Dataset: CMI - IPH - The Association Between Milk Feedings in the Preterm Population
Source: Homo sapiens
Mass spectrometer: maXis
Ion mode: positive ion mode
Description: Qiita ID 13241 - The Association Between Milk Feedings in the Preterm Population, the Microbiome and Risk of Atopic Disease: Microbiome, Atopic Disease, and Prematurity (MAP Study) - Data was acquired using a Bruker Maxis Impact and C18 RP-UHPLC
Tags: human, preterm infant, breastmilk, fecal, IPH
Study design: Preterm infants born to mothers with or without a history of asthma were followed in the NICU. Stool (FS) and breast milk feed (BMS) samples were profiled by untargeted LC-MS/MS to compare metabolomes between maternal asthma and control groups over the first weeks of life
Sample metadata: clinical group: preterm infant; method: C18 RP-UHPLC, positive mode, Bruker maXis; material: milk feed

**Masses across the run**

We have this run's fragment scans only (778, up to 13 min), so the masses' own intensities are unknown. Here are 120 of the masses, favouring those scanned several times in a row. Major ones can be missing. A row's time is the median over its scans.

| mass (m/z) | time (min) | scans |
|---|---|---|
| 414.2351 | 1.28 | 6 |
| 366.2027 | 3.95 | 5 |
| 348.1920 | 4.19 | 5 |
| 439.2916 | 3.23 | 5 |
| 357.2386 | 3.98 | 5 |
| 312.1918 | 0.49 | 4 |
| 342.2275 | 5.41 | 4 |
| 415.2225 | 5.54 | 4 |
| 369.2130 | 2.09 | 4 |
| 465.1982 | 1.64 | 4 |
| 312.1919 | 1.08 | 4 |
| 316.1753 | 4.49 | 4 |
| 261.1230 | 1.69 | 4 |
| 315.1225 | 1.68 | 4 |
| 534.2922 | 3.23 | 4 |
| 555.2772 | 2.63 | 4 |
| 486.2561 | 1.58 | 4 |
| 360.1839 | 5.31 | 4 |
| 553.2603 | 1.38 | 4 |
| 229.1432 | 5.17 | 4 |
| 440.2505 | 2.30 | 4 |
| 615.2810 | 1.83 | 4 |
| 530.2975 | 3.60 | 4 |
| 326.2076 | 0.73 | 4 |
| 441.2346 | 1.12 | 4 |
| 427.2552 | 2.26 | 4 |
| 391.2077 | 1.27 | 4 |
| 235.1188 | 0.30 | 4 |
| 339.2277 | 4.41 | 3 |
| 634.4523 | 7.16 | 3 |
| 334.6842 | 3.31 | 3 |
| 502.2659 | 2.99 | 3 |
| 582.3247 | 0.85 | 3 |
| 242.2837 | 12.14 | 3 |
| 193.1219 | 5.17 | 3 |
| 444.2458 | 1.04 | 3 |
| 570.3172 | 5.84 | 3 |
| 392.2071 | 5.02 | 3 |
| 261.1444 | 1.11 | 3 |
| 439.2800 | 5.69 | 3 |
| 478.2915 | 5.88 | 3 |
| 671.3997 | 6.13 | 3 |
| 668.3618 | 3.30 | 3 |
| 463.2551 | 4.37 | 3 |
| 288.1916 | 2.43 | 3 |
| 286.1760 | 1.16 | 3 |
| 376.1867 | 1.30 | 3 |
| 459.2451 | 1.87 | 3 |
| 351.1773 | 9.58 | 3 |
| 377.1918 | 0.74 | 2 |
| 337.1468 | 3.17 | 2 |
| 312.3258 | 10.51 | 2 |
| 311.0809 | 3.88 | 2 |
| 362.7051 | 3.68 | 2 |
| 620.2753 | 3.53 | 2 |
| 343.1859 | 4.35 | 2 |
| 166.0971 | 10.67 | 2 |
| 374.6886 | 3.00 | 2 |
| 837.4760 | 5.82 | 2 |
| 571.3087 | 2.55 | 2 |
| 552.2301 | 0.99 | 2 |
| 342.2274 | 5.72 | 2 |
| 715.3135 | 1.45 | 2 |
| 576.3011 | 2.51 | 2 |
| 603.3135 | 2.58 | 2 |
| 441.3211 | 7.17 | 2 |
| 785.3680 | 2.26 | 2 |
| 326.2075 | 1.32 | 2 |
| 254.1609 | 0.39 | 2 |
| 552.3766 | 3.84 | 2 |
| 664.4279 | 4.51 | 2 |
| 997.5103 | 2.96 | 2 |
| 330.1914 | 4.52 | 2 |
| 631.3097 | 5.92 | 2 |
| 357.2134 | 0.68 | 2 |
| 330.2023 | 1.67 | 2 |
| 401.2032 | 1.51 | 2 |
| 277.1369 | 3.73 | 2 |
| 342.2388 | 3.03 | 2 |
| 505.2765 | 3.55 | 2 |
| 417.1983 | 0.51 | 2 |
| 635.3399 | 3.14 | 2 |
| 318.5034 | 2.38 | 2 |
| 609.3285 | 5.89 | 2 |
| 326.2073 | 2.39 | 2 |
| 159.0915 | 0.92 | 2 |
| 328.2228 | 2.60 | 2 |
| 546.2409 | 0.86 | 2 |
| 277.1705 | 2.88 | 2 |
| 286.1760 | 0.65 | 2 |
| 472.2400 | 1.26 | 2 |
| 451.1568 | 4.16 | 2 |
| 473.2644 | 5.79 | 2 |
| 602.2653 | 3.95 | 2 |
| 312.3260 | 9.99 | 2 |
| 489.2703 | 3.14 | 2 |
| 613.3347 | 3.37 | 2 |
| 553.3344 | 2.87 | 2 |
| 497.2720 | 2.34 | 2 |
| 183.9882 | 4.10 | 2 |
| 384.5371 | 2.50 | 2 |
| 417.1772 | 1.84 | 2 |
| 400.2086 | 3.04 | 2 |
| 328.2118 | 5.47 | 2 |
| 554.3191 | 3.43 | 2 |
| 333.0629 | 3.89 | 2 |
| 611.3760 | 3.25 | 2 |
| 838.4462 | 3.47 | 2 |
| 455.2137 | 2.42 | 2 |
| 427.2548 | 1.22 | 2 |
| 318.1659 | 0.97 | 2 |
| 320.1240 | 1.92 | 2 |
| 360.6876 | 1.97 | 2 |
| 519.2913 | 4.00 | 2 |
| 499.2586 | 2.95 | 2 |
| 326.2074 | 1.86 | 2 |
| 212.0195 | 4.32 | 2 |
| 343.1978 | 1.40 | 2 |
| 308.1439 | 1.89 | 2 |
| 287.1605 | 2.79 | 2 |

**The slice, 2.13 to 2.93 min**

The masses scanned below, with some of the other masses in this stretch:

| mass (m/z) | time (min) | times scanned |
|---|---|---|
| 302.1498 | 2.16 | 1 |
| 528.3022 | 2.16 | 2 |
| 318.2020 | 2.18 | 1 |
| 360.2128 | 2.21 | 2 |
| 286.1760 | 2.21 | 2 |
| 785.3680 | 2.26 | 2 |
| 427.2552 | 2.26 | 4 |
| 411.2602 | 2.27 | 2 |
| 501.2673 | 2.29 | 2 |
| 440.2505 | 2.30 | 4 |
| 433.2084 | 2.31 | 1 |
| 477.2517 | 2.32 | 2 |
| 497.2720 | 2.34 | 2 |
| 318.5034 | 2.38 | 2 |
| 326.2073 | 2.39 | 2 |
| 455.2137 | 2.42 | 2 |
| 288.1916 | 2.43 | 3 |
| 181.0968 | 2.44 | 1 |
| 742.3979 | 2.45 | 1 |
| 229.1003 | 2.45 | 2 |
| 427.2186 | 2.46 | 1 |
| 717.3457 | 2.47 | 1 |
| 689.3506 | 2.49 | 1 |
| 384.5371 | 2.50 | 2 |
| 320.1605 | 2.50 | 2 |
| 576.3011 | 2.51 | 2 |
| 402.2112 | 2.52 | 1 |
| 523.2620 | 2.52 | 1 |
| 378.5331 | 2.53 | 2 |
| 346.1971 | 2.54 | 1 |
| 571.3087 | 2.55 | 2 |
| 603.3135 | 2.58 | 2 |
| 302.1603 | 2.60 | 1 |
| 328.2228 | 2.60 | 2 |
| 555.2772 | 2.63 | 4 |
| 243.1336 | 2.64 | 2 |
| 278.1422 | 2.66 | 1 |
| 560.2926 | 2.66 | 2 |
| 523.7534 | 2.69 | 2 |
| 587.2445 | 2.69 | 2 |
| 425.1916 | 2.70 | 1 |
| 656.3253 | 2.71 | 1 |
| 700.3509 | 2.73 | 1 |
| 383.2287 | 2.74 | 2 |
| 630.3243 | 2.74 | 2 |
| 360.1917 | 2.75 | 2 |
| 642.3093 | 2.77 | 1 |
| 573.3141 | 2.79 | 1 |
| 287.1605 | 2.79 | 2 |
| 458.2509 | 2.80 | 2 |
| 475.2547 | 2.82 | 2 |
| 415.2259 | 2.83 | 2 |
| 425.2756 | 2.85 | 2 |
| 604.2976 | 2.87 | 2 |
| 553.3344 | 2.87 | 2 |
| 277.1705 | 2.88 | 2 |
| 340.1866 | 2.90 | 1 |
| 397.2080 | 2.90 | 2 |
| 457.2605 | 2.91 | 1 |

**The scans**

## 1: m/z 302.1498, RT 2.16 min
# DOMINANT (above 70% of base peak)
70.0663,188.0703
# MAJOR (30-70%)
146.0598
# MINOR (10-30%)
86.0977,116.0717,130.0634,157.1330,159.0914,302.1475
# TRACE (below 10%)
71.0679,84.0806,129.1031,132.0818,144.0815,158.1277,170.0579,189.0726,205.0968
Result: Best ion formula, uncertain: C16H20N3O3+. The call may need more than this one scan. (p = 0.77).
Possible structures for C16H19N3O3 [M+H]+ (probability): prolyltryptophan, O=C(O)C(Cc1c[nH]c2ccccc12)NC(=O)C1CCCN1, p=49% | other, p=51%
Assigned peaks: m/z 84.0806 C5H10N+ | m/z 129.1031 C6H13N2O+ | m/z 144.0815 C10H10N+ | m/z 146.0598 C9H8NO+ | m/z 159.0914 C10H11N2+ | m/z 188.0703 C11H10NO2+ | m/z 205.0968 C11H13N2O2+ loss of C5H7NO | m/z 302.1475 C16H20N3O3+ precursor

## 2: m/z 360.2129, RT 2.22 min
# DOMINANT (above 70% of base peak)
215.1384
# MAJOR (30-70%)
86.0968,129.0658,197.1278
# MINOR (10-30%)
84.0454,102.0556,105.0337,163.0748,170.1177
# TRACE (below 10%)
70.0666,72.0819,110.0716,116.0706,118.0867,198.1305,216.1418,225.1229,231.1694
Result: Tentatively Glu-Ile-Val, CCC(C)C(NC(=O)C(N)CCC(=O)O)C(=O)NC(C(=O)O)C(C)C or a related isomer (C16H29N3O6, [M+H]+). (p = 0.51). Class: Polypeptides.
Possible structures for C16H29N3O6 [M+H]+ (probability): Glu-Ile-Val, CCC(C)C(NC(=O)C(N)CCC(=O)O)C(=O)NC(C(=O)O)C(C)C, p=34% | Glu-Leu-Val, CC(C)CC(NC(=O)C(N)CCC(=O)O)C(=O)NC(C(=O)O)C(C)C, p=9% | other, p=57%
Assigned peaks: m/z 86.0968 C5H12N+ | m/z 102.0556 C4H8NO2+ | m/z 105.0337 C7H5O+ | m/z 110.0716 C5H8N3+ | m/z 116.0706 C5H10NO2+ | m/z 118.0867 C5H12NO2+ | m/z 129.0658 C5H9N2O2+ | m/z 163.0748 C10H11O2+ | m/z 170.1177 C9H16NO2+ | m/z 197.1278 C10H17N2O2+ | m/z 215.1384 C10H19N2O3+ | m/z 225.1229 C11H17N2O3+ | m/z 231.1694 C11H23N2O3+

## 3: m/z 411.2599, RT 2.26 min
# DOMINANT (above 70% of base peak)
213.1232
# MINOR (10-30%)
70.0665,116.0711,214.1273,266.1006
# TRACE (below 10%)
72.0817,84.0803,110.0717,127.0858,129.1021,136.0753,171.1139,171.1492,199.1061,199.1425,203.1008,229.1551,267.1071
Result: Likely CC(C)C(N)C(=O)NC(C(=O)N1CCCC1C(=O)N1CCCC1C(=O)O)C(C)C or a close isomer (C20H34N4O5, [M+H]+). (p = 0.72). Class: Polypeptides.
Assigned peaks: m/z 72.0817 C4H10N+ | m/z 116.0711 C5H10NO2+ | m/z 129.1021 C6H13N2O+ | m/z 171.1492 C9H19N2O+ | m/z 213.1232 C10H17N2O3+ | m/z 229.1551 C11H21N2O3+ | m/z 266.1006 C11H14N4O4+•

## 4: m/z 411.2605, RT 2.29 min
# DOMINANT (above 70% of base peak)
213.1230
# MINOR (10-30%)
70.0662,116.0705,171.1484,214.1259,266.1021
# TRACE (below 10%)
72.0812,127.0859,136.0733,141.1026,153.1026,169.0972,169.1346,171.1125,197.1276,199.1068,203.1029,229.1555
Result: Tentatively CC(C)C(N)C(=O)NC(C(=O)N1CCCC1C(=O)N1CCCC1C(=O)O)C(C)C or a related isomer (C20H34N4O5, [M+H]+). (p = 0.57).
Assigned peaks: m/z 72.0812 C4H10N+ | m/z 116.0705 C5H10NO2+ | m/z 141.1026 C7H13N2O+ | m/z 153.1026 C8H13N2O+ | m/z 169.0972 C8H13N2O2+ | m/z 171.1125 C8H15N2O2+ | m/z 171.1484 C9H19N2O+ | m/z 197.1276 C10H17N2O2+ | m/z 199.1068 C9H15N2O3+ | m/z 203.1029 C8H15N2O4+ | m/z 213.1230 C10H17N2O3+ | m/z 229.1555 C11H21N2O3+ | m/z 266.1021 C13H16NO5+

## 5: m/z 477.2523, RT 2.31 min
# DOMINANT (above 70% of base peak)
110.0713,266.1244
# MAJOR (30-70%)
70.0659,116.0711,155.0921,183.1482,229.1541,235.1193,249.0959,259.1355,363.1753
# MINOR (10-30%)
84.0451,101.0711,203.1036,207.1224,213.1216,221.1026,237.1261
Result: Fragments with one fitting formula: 116.0711 C5H10NO2+, 110.0713 C5H8N3+, 101.0711 C4H9N2O+.

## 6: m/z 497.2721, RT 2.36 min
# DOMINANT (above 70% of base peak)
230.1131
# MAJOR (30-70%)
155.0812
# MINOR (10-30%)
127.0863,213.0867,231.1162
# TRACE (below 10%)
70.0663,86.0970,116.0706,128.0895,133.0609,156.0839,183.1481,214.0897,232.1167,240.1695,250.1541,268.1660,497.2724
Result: Tentatively CCC(C)C(NC(=O)C1CCCN1C(=O)CN)C(=O)N1CCCC1C(=O)NC(CC(N)=O)C(=O)O or a related isomer (C22H36N6O7, [M+H]+). (p = 0.52).
Assigned peaks: m/z 127.0863 C6H11N2O+ | m/z 133.0609 C4H9N2O3+ | m/z 155.0812 C7H11N2O2+ | m/z 213.0867 C9H13N2O4+ | m/z 230.1131 C9H16N3O4+ | m/z 497.2724 C22H37N6O7+ precursor

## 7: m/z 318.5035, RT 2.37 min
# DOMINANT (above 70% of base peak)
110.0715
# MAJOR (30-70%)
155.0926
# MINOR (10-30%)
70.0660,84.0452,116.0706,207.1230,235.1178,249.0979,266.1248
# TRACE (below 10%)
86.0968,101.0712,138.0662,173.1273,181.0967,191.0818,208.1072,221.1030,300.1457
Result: Fragments with one fitting formula: 116.0706 C5H10NO2+, 110.0715 C5H8N3+, 101.0712 C4H9N2O+, 86.0968 C5H12N+.

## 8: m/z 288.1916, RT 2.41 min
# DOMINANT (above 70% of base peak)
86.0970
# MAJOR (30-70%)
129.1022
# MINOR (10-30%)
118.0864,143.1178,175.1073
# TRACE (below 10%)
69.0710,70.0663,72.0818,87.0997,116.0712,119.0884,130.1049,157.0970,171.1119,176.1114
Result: Tentatively Ile-Gly-Val, CCC(C)C(N)C(=O)NCC(=O)NC(C(=O)O)C(C)C or a related isomer (C13H25N3O4, [M+H]+). (p = 0.56).
Assigned peaks: m/z 86.0970 C5H12N+ | m/z 116.0712 C5H10NO2+ | m/z 118.0864 C5H12NO2+ | m/z 129.1022 C6H13N2O+ | m/z 143.1178 C7H15N2O+ | m/z 171.1119 C8H15N2O2+ | m/z 175.1073 C7H15N2O3+

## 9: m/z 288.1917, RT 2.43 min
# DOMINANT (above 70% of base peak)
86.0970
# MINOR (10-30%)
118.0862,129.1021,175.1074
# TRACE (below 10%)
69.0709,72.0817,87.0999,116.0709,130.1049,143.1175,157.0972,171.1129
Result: Tentatively Ile-Gly-Val, CCC(C)C(N)C(=O)NCC(=O)NC(C(=O)O)C(C)C or a related isomer (C13H25N3O4, [M+H]+). (p = 0.57). Class: Polypeptides.
Assigned peaks: m/z 72.0817 C4H10N+ | m/z 86.0970 C5H12N+ | m/z 118.0862 C5H12NO2+ | m/z 129.1021 C6H13N2O+ | m/z 143.1175 C7H15N2O+ | m/z 171.1129 C8H15N2O2+ | m/z 175.1074 C7H15N2O3+

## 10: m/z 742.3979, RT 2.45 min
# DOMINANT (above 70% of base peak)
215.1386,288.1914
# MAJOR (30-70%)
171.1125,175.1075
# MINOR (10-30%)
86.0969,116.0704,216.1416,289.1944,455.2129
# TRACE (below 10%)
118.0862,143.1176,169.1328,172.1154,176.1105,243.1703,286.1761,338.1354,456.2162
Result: Fragments with one fitting formula: 171.1125 C8H15N2O2+, 143.1176 C7H15N2O+, 118.0862 C5H12NO2+, 116.0704 C5H10NO2+, 86.0969 C5H12N+.

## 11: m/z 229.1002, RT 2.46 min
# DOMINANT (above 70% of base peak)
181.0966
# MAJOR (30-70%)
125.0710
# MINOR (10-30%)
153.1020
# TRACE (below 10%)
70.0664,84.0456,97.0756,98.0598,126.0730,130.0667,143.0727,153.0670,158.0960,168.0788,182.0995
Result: Tentatively cyclo(methionylpropyl), CSCCC1NC(=O)C2CCCN2C1=O or a related isomer (C10H16N2O2S, [M+H]+). (p = 0.60).
Assigned peaks: m/z 125.0710 C6H9N2O+ | m/z 153.1020 C8H13N2O+ loss of C2H4OS | m/z 181.0966 C9H13N2O2+ loss of CH4S

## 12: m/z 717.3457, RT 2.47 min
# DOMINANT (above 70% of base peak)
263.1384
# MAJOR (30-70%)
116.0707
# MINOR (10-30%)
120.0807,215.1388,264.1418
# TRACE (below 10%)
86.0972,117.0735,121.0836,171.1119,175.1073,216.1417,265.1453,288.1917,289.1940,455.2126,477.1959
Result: Fragments with one fitting formula: 120.0807 C8H10N+, 116.0707 C5H10NO2+.

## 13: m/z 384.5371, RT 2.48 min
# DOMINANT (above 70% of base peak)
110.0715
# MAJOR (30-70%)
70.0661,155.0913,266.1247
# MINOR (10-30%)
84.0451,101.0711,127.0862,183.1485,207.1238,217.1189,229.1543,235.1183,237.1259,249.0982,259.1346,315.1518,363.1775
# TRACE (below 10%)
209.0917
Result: Fragments with one fitting formula: 127.0862 C6H11N2O+, 110.0715 C5H8N3+, 101.0711 C4H9N2O+.

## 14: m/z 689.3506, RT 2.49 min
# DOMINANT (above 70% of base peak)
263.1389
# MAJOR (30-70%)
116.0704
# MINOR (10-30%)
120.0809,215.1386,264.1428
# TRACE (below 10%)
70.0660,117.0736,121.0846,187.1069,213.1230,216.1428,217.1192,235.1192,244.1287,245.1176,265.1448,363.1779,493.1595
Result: Fragments with one fitting formula: 120.0809 C8H10N+, 116.0704 C5H10NO2+.

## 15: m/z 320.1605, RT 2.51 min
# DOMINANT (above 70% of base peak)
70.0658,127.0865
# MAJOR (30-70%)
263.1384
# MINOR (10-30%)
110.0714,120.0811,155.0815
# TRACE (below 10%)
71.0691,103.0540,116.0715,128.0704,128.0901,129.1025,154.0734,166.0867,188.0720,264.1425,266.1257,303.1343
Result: Likely Gly-Pro-Phe, NCC(=O)N1CCCC1C(=O)NC(Cc1ccccc1)C(=O)O or a close isomer (C16H21N3O4, [M+H]+). (p = 0.77).
Assigned peaks: m/z 70.0658 C4H8N+ | m/z 110.0714 C5H8N3+ | m/z 120.0811 C8H10N+ | m/z 127.0865 C6H11N2O+ | m/z 155.0815 C7H11N2O2+ | m/z 166.0867 C9H12NO2+ | m/z 263.1384 C14H19N2O3+ loss of C2H3NO | m/z 303.1343 C16H19N2O4+ loss of NH3

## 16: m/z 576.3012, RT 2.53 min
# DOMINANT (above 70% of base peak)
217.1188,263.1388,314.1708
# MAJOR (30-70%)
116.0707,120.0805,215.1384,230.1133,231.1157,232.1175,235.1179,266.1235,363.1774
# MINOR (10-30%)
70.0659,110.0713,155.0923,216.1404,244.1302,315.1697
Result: Fragments with one fitting formula: 155.0923 C6H11N4O+, 120.0805 C8H10N+, 116.0707 C5H10NO2+, 110.0713 C5H8N3+.

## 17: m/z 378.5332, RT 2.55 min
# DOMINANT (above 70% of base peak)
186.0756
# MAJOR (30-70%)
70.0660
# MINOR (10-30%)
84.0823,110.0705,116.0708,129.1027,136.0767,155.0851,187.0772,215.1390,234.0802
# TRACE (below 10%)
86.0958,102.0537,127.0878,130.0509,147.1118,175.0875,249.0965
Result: Fragments with one fitting formula: 155.0851 C12H11+, 129.1027 C6H13N2O+, 116.0708 C5H10NO2+.

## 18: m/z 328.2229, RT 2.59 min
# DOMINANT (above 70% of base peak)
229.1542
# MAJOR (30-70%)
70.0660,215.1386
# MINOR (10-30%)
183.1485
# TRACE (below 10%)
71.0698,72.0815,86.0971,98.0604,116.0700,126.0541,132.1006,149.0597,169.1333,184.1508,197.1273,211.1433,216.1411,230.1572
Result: Tentatively Diprotin B, CC(C)CC(NC(=O)C1CCCN1C(=O)C(N)C(C)C)C(=O)O or a related isomer (C16H29N3O4, [M+H]+). (p = 0.52).
Possible structures for C16H29N3O4 [M+H]+ (probability): Diprotin B, CC(C)CC(NC(=O)C1CCCN1C(=O)C(N)C(C)C)C(=O)O, p=30% | CCC(C)C(NC(=O)C1CCCN1C(=O)C(N)C(C)C)C(=O)O, p=11% | other, p=59%
Assigned peaks: m/z 70.0660 C4H8N+ | m/z 72.0815 C4H10N+ | m/z 86.0971 C5H12N+ | m/z 116.0700 C5H10NO2+ | m/z 169.1333 C9H17N2O+ | m/z 183.1485 C10H19N2O+ | m/z 215.1386 C10H19N2O3+ | m/z 229.1542 C11H21N2O3+ loss of C5H9NO

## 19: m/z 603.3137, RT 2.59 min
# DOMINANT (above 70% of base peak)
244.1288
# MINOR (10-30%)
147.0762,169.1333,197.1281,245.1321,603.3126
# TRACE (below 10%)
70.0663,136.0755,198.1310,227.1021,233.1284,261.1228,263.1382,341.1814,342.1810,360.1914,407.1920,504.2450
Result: Likely CC(C)C(N)C(=O)N1CCCC1C(=O)NC(Cc1ccc(O)cc1)C(=O)N1CCCC1C(=O)NC(CCC(N)=O)C(=O)O or a close isomer (C29H42N6O8, [M+H]+). (p = 0.78).
Assigned peaks: m/z 136.0755 C8H10NO+ | m/z 147.0762 C5H11N2O3+ | m/z 169.1333 C9H17N2O+ | m/z 197.1281 C10H17N2O2+ | m/z 227.1021 C10H15N2O4+ | m/z 233.1284 C13H17N2O2+ | m/z 244.1288 C10H18N3O4+ | m/z 261.1228 C14H17N2O3+ | m/z 360.1914 C19H26N3O4+ | m/z 407.1920 C19H27N4O6+ | m/z 504.2450 C24H34N5O7+ loss of C5H9NO | m/z 603.3126 C29H43N6O8+ precursor

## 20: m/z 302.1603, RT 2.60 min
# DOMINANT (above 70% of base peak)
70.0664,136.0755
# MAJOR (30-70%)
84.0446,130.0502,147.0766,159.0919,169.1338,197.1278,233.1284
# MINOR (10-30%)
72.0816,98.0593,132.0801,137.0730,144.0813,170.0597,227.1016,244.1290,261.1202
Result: Fragments with one fitting formula: 169.1338 C9H17N2O+, 159.0919 C10H11N2+, 136.0755 C8H10NO+, 130.0502 C5H8NO3+, 84.0446 C4H6NO+.

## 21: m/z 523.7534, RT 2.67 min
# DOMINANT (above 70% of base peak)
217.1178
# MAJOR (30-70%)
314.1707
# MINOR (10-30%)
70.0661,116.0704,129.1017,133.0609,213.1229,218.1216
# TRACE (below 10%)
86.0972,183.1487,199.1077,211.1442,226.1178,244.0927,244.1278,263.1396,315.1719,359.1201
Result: Fragments with one fitting formula: 129.1017 C6H13N2O+, 116.0704 C5H10NO2+.

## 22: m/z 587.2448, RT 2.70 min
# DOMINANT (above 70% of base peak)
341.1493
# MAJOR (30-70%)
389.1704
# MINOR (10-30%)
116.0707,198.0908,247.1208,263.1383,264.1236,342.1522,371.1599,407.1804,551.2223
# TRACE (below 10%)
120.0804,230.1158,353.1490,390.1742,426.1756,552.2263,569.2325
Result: Best ion formula, uncertain: C26H39N2O13+. (p = 0.61).
Assigned peaks: m/z 116.0707 C5H10NO2+ | m/z 120.0804 C8H10N+ | m/z 198.0908 C13H12NO+ | m/z 247.1208 C14H17NO3+• | m/z 263.1383 C14H19N2O3+ | m/z 264.1236 C14H18NO4+ | m/z 389.1704 C20H25N2O6+ | m/z 407.1804 C20H27N2O7+ | m/z 426.1756 C20H28NO9+ | m/z 551.2223 C26H35N2O11+ loss of 2 H2O | m/z 569.2325 C26H37N2O12+ loss of H2O

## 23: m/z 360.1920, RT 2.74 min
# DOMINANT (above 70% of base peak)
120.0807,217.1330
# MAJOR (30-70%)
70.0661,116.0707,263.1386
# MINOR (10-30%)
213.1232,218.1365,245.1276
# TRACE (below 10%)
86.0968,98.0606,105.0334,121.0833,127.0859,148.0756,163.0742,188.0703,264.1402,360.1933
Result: Tentatively Pro-Phe-Pro, O=C(NC(Cc1ccccc1)C(=O)N1CCCC1C(=O)O)C1CCCN1 or a related isomer (C19H25N3O4, [M+H]+). (p = 0.56).
Assigned peaks: m/z 70.0661 C4H8N+ | m/z 116.0707 C5H10NO2+ | m/z 120.0807 C8H10N+ | m/z 127.0859 C6H11N2O+ | m/z 213.1232 C10H17N2O3+ | m/z 217.1330 C13H17N2O+ | m/z 245.1276 C14H17N2O2+ | m/z 263.1386 C14H19N2O3+ loss of C5H7NO | m/z 360.1933 C19H26N3O4+ precursor

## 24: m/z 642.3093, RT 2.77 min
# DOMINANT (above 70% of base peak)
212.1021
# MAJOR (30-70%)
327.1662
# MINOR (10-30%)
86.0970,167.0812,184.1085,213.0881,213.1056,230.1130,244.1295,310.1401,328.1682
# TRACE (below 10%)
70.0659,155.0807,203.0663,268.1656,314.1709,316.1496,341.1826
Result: Ion C27H44N7O11+, likely [M+H]+ of C27H43N7O11; structure open. (p = 0.95).
Assigned peaks: m/z 70.0659 C4H8N+ | m/z 86.0970 C5H12N+ | m/z 155.0807 C7H11N2O2+ | m/z 167.0812 C8H11N2O2+ | m/z 184.1085 C8H14N3O2+ | m/z 203.0663 C7H11N2O5+ | m/z 212.1021 C9H14N3O3+ | m/z 213.0881 C10H9N6+ | m/z 230.1130 C9H16N3O4+ | m/z 268.1656 C13H22N3O3+ | m/z 314.1709 C14H24N3O5+ | m/z 316.1496 C13H22N3O6+ | m/z 327.1662 C14H23N4O5+ | m/z 341.1826 C15H25N4O5+

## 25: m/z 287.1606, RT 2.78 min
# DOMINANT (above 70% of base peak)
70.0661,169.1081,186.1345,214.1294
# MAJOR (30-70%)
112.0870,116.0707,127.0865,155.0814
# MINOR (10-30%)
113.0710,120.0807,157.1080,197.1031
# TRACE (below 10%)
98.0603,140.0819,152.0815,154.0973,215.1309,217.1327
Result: Fragments with one fitting formula: 169.1081 C7H13N4O+, 157.1080 C6H13N4O+, 155.0814 C7H11N2O2+, 154.0973 C7H12N3O+, 152.0815 C7H10N3O+, 140.0819 C6H10N3O+, 127.0865 C6H11N2O+, 120.0807 C8H10N+, 116.0707 C5H10NO2+, 113.0710 C5H9N2O+, 112.0870 C5H10N3+, 98.0603 C5H8NO+.

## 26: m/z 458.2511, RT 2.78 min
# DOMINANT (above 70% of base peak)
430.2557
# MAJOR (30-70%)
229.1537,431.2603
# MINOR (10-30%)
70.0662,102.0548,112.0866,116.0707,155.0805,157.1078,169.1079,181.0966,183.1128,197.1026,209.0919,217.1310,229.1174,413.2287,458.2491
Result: Best ion formula, uncertain: C22H32N7O4+. (p = 0.69).
Possible structures for C22H31N7O4 [M+H]+ (probability): N=C(N)NCCCC1NC(=O)CNC(=O)C2CCCN2C(=O)C(Cc2ccccc2)NC1=O (in silico), p=8% | N=C(N)NCCCC1NC(=O)C2CCCN2C(=O)C(Cc2ccccc2)NC(=O)CNC1=O (in silico), p=4% | other, p=88%
Assigned peaks: m/z 102.0548 C4H8NO2+ | m/z 112.0866 C5H10N3+ | m/z 116.0707 C5H10NO2+ | m/z 157.1078 C6H13N4O+ | m/z 169.1079 C7H13N4O+ | m/z 181.0966 C9H13N2O2+ | m/z 183.1128 C9H15N2O2+ | m/z 197.1026 C8H13N4O2+ | m/z 209.0919 C10H13N2O3+ | m/z 229.1174 C10H17N2O4+ | m/z 229.1537 C11H21N2O3+ | m/z 413.2287 C21H29N6O3+ loss of CH3NO | m/z 430.2557 C21H32N7O3+ loss of CO | m/z 458.2491 C22H32N7O4+ precursor

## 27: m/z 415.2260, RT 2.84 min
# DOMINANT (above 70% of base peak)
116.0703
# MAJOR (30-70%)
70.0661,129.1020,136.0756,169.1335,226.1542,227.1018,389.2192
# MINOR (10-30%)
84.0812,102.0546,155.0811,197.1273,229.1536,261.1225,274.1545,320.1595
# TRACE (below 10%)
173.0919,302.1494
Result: Fragments with one fitting formula: 173.0919 C7H13N2O3+, 169.1335 C9H17N2O+, 155.0811 C7H11N2O2+, 136.0756 C8H10NO+, 129.1020 C6H13N2O+, 116.0703 C5H10NO2+, 102.0546 C4H8NO2+, 84.0812 C5H10N+.

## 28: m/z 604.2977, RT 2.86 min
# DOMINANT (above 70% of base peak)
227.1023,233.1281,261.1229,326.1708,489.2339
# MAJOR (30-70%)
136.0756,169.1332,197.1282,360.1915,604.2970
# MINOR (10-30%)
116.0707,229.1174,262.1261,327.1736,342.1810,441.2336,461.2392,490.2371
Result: Likely beta-casochemotide-1, CC(C)C(NC(=O)C1CCCN1C(=O)C(N)Cc1ccc(O)cc1)C(=O)NC(CCC(=O)O)C(=O)N1CCCC1C(=O)O or a close isomer (C29H41N5O9, [M+H]+). (p = 0.74).
Assigned peaks: m/z 116.0707 C5H10NO2+ | m/z 136.0756 C8H10NO+ | m/z 169.1332 C9H17N2O+ | m/z 197.1282 C10H17N2O2+ | m/z 227.1023 C10H15N2O4+ | m/z 229.1174 C10H17N2O4+ | m/z 233.1281 C13H17N2O2+ | m/z 261.1229 C14H17N2O3+ | m/z 326.1708 C15H24N3O5+ | m/z 342.1810 C19H24N3O3+ | m/z 360.1915 C19H26N3O4+ | m/z 441.2336 C20H33N4O7+ | m/z 461.2392 C23H33N4O6+ | m/z 489.2339 C24H33N4O7+ | m/z 604.2970 C29H42N5O9+ precursor

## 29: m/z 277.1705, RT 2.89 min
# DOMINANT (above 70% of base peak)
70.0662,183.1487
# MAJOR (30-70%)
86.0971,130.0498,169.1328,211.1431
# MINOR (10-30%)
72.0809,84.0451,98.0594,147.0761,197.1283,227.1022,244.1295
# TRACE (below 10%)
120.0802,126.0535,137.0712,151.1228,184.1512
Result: Fragments with one fitting formula: 72.0809 C4H10N+.

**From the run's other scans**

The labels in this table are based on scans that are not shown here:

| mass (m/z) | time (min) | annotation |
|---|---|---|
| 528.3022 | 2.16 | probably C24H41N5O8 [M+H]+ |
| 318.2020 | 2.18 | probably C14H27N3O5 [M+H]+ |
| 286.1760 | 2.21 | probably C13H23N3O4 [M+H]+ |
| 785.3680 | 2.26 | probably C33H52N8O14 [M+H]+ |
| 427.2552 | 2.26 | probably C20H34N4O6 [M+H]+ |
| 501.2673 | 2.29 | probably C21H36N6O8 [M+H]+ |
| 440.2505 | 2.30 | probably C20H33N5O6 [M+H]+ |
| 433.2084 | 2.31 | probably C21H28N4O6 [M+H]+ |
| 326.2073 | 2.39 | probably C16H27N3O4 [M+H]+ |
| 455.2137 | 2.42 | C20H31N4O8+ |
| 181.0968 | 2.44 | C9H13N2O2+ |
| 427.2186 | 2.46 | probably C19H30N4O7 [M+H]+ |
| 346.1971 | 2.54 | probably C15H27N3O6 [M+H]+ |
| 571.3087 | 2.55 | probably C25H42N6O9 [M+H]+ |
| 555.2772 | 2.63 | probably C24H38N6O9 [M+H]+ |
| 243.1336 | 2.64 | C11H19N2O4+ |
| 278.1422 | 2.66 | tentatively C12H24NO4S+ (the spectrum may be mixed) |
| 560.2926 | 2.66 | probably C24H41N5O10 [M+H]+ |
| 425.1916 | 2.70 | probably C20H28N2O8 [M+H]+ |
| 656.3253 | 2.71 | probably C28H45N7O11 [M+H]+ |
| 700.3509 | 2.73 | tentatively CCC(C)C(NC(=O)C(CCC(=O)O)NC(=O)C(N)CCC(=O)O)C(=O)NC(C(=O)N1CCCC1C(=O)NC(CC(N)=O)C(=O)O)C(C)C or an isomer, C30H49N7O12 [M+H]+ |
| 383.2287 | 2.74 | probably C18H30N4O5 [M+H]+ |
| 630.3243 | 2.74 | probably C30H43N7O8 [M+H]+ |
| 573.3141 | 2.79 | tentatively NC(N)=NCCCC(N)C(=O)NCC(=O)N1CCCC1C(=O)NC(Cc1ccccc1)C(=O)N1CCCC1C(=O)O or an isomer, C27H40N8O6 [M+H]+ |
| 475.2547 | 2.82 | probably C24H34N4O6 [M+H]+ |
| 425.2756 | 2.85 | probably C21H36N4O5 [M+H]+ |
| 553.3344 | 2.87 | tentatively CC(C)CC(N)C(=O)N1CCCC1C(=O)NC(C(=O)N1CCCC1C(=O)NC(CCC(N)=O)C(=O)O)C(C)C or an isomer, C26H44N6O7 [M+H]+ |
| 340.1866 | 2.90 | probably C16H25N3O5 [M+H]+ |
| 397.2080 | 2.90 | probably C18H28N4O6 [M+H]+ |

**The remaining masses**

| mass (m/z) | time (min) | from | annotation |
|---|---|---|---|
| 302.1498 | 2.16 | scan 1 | tentatively C16H20N3O3+ |
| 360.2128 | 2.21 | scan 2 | tentatively Glu-Ile-Val or an isomer, C16H29N3O6 [M+H]+ |
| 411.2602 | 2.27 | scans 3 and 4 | likely CC(C)C(N)C(=O)NC(C(=O)N1CCCC1C(=O)N1CCCC1C(=O)O)C(C)C or an isomer, C20H34N4O5 [M+H]+ |
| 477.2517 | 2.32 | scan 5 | no label |
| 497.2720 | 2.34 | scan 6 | tentatively CCC(C)C(NC(=O)C1CCCN1C(=O)CN)C(=O)N1CCCC1C(=O)NC(CC(N)=O)C(=O)O or an isomer, C22H36N6O7 [M+H]+ |
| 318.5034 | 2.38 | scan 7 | no label |
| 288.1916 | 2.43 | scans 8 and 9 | tentatively Ile-Gly-Val or an isomer, C13H25N3O4 [M+H]+ |
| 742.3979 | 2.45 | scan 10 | no label |
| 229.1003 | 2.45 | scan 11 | tentatively cyclo(methionylpropyl) or an isomer, C10H16N2O2S [M+H]+ |
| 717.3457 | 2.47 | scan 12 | no label |
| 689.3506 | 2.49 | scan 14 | no label |
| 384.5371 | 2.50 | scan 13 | no label |
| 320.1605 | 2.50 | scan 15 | likely Gly-Pro-Phe or an isomer, C16H21N3O4 [M+H]+ |
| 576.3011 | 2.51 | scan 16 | no label |
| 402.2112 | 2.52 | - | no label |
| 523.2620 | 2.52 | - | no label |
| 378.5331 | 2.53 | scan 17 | no label |
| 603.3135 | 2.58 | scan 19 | likely CC(C)C(N)C(=O)N1CCCC1C(=O)NC(Cc1ccc(O)cc1)C(=O)N1CCCC1C(=O)NC(CCC(N)=O)C(=O)O or an isomer, C29H42N6O8 [M+H]+ |
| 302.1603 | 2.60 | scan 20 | no label |
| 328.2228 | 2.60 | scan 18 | tentatively Diprotin B or an isomer, C16H29N3O4 [M+H]+ |
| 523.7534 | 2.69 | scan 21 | no label |
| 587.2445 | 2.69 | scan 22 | tentatively C26H39N2O13+ |
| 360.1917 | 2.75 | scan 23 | tentatively Pro-Phe-Pro or an isomer, C19H25N3O4 [M+H]+ |
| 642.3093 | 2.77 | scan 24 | probably C27H43N7O11 [M+H]+ |
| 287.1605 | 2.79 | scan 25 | no label |
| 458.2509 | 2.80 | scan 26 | tentatively C22H32N7O4+ |
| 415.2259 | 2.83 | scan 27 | no label |
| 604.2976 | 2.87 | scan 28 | likely beta-casochemotide-1 or an isomer, C29H41N5O9 [M+H]+ |
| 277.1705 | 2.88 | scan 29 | no label |
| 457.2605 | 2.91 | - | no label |